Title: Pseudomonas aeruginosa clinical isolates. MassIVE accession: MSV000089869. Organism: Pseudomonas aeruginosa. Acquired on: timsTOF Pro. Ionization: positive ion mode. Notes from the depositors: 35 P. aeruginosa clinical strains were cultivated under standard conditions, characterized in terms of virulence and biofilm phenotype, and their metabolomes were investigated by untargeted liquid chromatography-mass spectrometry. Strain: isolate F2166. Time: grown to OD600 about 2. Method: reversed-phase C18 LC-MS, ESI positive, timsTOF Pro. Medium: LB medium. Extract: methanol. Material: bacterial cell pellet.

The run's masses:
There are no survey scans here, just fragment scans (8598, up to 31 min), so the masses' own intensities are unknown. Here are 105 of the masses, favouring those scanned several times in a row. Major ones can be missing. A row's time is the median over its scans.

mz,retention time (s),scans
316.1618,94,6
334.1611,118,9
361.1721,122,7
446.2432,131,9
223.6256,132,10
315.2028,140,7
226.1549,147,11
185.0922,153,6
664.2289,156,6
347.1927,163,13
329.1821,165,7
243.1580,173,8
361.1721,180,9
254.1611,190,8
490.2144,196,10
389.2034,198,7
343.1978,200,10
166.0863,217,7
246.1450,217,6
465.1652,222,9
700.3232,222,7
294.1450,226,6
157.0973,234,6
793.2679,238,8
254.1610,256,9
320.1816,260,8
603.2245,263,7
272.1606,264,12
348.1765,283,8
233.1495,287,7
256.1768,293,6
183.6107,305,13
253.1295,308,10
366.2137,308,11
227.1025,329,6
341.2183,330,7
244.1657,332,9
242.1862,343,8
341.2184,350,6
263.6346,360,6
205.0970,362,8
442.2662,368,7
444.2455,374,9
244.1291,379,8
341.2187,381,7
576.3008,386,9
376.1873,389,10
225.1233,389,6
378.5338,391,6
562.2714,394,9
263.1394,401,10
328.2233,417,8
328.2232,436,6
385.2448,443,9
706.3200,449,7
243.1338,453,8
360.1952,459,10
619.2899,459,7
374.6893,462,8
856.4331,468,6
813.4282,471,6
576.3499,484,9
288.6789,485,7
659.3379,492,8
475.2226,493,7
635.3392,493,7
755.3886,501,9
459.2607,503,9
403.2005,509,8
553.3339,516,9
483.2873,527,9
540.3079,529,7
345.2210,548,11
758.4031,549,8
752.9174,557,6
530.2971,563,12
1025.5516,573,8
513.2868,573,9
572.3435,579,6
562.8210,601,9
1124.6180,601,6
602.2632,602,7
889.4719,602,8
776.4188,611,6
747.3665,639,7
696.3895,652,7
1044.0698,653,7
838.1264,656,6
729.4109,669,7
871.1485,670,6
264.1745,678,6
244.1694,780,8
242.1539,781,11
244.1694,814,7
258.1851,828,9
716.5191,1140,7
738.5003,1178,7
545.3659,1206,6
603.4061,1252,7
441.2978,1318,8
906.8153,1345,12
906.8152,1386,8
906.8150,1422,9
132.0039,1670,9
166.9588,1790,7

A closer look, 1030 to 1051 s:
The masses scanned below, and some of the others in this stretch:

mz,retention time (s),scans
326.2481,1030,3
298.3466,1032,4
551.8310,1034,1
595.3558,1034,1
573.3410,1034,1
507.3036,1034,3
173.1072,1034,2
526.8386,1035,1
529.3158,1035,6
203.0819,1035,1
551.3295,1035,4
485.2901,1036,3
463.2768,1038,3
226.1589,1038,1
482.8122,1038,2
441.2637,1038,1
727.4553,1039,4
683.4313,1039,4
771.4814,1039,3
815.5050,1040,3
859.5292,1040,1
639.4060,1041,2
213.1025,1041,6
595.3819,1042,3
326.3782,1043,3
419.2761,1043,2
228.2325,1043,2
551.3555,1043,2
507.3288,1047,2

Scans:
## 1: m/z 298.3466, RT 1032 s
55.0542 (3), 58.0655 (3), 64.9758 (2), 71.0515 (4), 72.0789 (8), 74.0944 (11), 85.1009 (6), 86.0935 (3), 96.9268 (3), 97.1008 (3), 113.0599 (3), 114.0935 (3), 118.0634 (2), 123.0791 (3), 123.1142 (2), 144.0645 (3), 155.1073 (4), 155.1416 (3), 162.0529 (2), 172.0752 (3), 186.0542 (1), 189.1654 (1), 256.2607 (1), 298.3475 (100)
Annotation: The ion is C20H44N+.

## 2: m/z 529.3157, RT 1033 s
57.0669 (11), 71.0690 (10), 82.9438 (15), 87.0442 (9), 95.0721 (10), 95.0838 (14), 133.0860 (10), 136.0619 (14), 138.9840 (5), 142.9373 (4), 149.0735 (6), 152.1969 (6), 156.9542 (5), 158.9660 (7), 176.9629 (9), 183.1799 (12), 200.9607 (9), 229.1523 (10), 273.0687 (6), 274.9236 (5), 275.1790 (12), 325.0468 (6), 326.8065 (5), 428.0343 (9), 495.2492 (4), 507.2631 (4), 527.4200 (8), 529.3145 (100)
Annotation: By mass alone: 136.0619 C5H6N5+, 133.0860 C6H13O3+, 87.0442 C4H7O2+.

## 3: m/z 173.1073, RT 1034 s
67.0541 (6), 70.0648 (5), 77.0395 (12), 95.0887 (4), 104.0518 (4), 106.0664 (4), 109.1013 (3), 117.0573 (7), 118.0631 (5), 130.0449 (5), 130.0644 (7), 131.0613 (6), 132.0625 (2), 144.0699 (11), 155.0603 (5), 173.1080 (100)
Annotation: The ion is C11H13N2+. (p = 0.99).
Annotated peaks:
67.0541 = C5H7+
70.0648 = C4H8N+
77.0395 = C6H5+ (C5H8N2 lost)
117.0573 = C8H7N+•
130.0644 = C9H8N+ (C2H5N lost)
131.0613 = C8H7N2+ (C3H6 lost)
173.1080 = C11H13N2+ (precursor)

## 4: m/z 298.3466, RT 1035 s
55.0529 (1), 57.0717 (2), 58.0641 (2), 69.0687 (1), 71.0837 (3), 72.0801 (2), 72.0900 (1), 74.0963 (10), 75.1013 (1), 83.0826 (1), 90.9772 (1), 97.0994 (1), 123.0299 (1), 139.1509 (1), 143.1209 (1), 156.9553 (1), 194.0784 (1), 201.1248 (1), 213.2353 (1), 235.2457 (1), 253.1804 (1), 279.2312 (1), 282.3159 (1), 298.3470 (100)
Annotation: The ion is C20H44N+.

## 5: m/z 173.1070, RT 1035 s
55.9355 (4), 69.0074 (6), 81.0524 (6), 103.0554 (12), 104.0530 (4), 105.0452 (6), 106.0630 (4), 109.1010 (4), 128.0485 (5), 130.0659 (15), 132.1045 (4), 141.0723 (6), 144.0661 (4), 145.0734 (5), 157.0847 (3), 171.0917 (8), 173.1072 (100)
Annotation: Tentative composition C11H13N2+.

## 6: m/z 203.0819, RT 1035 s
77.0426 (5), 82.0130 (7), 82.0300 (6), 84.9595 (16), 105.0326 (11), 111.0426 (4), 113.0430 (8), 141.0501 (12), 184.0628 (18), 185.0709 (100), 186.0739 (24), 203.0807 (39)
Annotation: [M+H]+ of C11H10N2O2, probably Vasicinone, O=c1c2ccccc2nc2n1CCC2O. (p = 0.82). Likely class: Diazanaphthalenes. This scan alone may not settle the call.
Annotated peaks:
184.0628 = C11H8N2O+•
185.0709 = C11H9N2O+ (H2O lost)
203.0807 = C11H11N2O2+ (precursor)
Candidates for C11H10N2O2 [M+H]+, with the chance of each:
Vasicinone, O=c1c2ccccc2nc2n1CCC2O (0.82)
none of these (0.18)

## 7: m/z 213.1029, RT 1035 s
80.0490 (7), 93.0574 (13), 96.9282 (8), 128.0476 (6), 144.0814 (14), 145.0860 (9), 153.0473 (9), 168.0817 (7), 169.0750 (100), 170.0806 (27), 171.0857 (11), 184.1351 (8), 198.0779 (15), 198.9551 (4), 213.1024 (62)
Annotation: The ion is C13H13N2O+. This scan alone may not settle the call.

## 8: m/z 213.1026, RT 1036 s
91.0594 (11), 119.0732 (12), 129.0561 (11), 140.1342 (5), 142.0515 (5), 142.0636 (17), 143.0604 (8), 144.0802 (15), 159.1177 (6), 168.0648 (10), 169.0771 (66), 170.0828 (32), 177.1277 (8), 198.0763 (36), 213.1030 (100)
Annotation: The ion is C13H13N2O+. This scan alone may not settle the call.

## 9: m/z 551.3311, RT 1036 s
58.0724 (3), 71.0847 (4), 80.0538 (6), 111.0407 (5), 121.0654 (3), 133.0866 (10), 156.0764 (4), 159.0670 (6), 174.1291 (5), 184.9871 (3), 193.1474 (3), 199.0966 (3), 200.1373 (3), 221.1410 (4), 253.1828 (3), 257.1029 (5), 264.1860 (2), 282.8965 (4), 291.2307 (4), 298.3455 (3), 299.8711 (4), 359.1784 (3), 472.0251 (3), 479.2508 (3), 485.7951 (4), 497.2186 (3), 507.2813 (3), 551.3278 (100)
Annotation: By mass alone: 156.0764 C6H10N3O2+, 133.0866 C6H13O3+, 121.0654 C8H9O+.

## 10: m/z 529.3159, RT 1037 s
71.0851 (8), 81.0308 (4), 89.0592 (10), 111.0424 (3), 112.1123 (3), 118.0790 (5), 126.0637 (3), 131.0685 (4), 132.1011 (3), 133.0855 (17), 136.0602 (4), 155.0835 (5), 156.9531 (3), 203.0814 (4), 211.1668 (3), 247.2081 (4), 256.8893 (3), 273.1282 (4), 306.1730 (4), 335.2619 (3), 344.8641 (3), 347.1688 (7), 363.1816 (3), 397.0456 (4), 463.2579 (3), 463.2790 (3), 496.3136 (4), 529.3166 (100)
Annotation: By mass alone: 112.1123 C7H14N+, 89.0592 C4H9O2+, 71.0851 C5H11+.

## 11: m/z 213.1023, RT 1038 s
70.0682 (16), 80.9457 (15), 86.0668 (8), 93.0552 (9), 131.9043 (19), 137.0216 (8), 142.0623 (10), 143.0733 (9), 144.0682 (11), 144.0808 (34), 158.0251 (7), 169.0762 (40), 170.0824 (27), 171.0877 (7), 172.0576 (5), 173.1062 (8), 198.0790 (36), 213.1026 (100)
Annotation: Ion C13H13N2O+, likely [M+H]+ of C13H12N2O; structure open.

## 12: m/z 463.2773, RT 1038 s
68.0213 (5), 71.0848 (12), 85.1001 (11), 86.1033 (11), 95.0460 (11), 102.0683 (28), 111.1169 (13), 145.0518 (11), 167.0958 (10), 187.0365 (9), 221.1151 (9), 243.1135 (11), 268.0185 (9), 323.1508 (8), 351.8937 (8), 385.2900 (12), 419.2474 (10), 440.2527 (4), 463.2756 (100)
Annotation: By mass alone: 111.1169 C8H15+, 71.0848 C5H11+.

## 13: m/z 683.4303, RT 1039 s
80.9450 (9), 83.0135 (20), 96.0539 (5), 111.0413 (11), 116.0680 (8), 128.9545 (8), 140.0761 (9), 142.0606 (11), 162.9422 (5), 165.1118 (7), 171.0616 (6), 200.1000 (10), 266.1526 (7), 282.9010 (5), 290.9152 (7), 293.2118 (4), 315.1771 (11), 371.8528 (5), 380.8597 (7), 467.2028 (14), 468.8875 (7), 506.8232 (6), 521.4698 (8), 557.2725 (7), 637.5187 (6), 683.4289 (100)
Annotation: By mass alone: 142.0606 C5H8N3O2+, 83.0135 C4H3O2+.

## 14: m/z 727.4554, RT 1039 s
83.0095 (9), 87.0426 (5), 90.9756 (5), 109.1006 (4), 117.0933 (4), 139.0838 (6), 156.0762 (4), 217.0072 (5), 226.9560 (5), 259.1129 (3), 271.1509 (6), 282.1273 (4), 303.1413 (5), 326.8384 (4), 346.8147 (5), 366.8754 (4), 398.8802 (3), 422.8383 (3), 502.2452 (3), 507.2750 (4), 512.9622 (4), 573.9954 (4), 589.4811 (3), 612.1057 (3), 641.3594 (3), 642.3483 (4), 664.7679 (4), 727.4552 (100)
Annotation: By mass alone: 156.0762 C6H10N3O2+, 109.1006 C8H13+.

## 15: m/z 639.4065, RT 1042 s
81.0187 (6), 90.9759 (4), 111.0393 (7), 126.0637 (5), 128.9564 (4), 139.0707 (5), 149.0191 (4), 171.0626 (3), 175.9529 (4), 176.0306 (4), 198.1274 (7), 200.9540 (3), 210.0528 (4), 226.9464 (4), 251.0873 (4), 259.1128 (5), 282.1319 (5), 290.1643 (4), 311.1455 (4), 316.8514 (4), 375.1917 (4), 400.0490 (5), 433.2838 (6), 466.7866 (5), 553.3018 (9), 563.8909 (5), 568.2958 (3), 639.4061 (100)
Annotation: Tentative composition C33H60NaO10+. This scan alone may not settle the call.

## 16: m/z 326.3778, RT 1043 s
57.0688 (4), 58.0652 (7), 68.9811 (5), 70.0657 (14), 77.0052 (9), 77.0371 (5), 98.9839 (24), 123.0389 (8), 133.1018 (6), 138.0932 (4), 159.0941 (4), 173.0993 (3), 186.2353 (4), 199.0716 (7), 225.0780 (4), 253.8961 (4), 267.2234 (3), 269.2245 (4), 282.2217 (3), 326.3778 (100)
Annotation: The ion is C22H48N+. This scan alone may not settle the call.

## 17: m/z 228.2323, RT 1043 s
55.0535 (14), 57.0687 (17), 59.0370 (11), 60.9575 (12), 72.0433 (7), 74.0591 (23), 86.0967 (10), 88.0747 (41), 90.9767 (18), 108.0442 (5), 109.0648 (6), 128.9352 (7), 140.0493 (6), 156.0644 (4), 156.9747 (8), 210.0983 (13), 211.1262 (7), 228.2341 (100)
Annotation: By mass alone: 86.0967 C5H12N+, 55.0535 C4H7+.

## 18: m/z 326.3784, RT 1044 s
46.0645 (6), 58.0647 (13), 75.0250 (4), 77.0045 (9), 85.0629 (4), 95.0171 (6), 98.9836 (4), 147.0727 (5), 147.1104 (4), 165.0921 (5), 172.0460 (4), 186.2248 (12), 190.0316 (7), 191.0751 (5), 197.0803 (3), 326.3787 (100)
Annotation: [M]+ of C22H48N; probably Didecyl-dimethylammonium, CCCCCCCCCC[N+](C)(C)CCCCCCCCCC or a near isomer.

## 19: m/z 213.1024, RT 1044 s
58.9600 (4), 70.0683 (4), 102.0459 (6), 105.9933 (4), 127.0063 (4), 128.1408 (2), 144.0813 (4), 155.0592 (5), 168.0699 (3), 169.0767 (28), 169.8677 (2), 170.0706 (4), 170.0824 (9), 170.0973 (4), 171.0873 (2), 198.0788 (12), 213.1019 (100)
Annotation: Ion C13H13N2O+, likely [M+H]+ of C13H12N2O; structure open. This scan alone may not settle the call. (p = 0.85).
Annotated peaks:
102.0459 = C8H6+•
144.0813 = C10H10N+ (C3H3NO lost)
169.0767 = C11H9N2+ (C2H4O lost)
170.0973 = C12H12N+ (HNCO lost)
198.0788 = C12H10N2O+•
213.1019 = C13H13N2O+ (precursor)
Candidates for C13H12N2O [M+H]+, with the chance of each:
Harmine, COc1ccc2c(c1)[nH]c1c(C)nccc12 (0.31)
6-Methoxyharman, COc1ccc2[nH]c3c(C)nccc3c2c1 (0.12)
7-methoxy-1-methyl-2H-pyrido[3,4-b]indole, COc1ccc2c3cc[nH]c(C)c-3nc2c1 (0.05)
none of these (0.52)

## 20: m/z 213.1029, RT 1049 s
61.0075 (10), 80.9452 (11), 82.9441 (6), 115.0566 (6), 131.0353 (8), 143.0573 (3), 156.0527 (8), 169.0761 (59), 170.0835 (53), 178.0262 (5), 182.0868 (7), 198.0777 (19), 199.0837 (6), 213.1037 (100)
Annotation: [M+H]+ of C13H12N2O, probably Harmine, COc1ccc2c(c1)[nH]c1c(C)nccc12. (p = 0.82). Likely class: Harmala alkaloids. This scan alone may not settle the call.
Annotated peaks:
169.0761 = C11H9N2+ (C2H4O lost)
170.0835 = C11H10N2+•
213.1037 = C13H13N2O+ (precursor)
Candidates for C13H12N2O [M+H]+, with the chance of each:
Harmine, COc1ccc2c(c1)[nH]c1c(C)nccc12 (0.82)
none of these (0.18)

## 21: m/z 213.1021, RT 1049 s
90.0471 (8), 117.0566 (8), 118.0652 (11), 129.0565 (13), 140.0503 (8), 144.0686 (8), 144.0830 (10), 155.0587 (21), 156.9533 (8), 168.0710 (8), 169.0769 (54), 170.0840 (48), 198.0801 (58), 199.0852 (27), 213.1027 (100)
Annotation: Ion C13H13N2O+, likely [M+H]+ of C13H12N2O; structure open. This scan alone may not settle the call. (p = 0.85).
Annotated peaks:
90.0471 = C7H6+•
117.0566 = C8H7N+•
118.0652 = C8H8N+ (C5H5NO lost)
129.0565 = C9H7N+•
140.0503 = C10H6N+ (C3H7NO lost)
144.0686 = C9H8N2+•
169.0769 = C11H9N2+ (C2H4O lost)
170.0840 = C11H10N2+•
213.1027 = C13H13N2O+ (precursor)
Candidates for C13H12N2O [M+H]+, with the chance of each:
Harmine, COc1ccc2c(c1)[nH]c1c(C)nccc12 (0.31)
6-Methoxyharman, COc1ccc2[nH]c3c(C)nccc3c2c1 (0.09)
none of these (0.60)

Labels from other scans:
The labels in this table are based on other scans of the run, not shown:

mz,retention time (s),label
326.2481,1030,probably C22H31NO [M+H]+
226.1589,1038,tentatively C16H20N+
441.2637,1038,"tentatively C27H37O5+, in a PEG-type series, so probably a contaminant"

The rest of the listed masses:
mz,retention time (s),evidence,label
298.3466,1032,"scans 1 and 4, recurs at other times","probably C20H44N+ (perhaps background, or a peak's tail)"
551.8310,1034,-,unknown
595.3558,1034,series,"probably a PEG-type polymer or detergent, in a series 44.026 Da apart in neutral mass"
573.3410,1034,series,"probably a PEG-type polymer or detergent, in a series 44.026 Da apart in neutral mass"
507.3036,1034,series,"probably a PEG-type polymer or detergent, in a series 44.026 Da apart in neutral mass"
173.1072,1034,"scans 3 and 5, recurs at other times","C11H13N2+ (perhaps background, or a peak's tail)"
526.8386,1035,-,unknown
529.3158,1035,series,"probably a PEG-type polymer or detergent, in a series 44.026 Da apart in neutral mass"
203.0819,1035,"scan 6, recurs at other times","likely Vasicinone, C11H10N2O2 [M+H]+ (perhaps background, or a peak's tail)"
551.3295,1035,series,"probably a PEG-type polymer or detergent, in a series 44.026 Da apart in neutral mass"
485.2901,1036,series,"probably a PEG-type polymer or detergent, in a series 44.026 Da apart in neutral mass"
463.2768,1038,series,"probably a PEG-type polymer or detergent, in a series 44.026 Da apart in neutral mass"
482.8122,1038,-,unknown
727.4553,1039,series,"probably a PEG-type polymer or detergent, in a series 44.026 Da apart in neutral mass"
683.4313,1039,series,"probably a PEG-type polymer or detergent, in a series 44.026 Da apart in neutral mass"
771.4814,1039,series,"probably a PEG-type polymer or detergent, in a series 44.026 Da apart in neutral mass"
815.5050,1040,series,"probably a PEG-type polymer or detergent, in a series 44.026 Da apart in neutral mass"
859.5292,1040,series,"probably a PEG-type polymer or detergent, in a series 44.026 Da apart in neutral mass"
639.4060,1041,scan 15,"tentatively C33H60NaO10+, in a PEG-type series, so probably a contaminant"
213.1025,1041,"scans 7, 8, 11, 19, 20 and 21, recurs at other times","likely Harmine, C13H12N2O [M+H]+ (perhaps background, or a peak's tail)"
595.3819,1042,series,"probably a PEG-type polymer or detergent, in a series 44.026 Da apart in neutral mass"
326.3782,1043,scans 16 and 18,"likely Didecyl-dimethylammonium or an isomer, C22H48N [M]+, usually a lab contaminant"
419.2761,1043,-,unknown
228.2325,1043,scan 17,unknown
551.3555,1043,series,"probably a PEG-type polymer or detergent, in a series 44.026 Da apart in neutral mass"
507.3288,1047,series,"probably a PEG-type polymer or detergent, in a series 44.026 Da apart in neutral mass"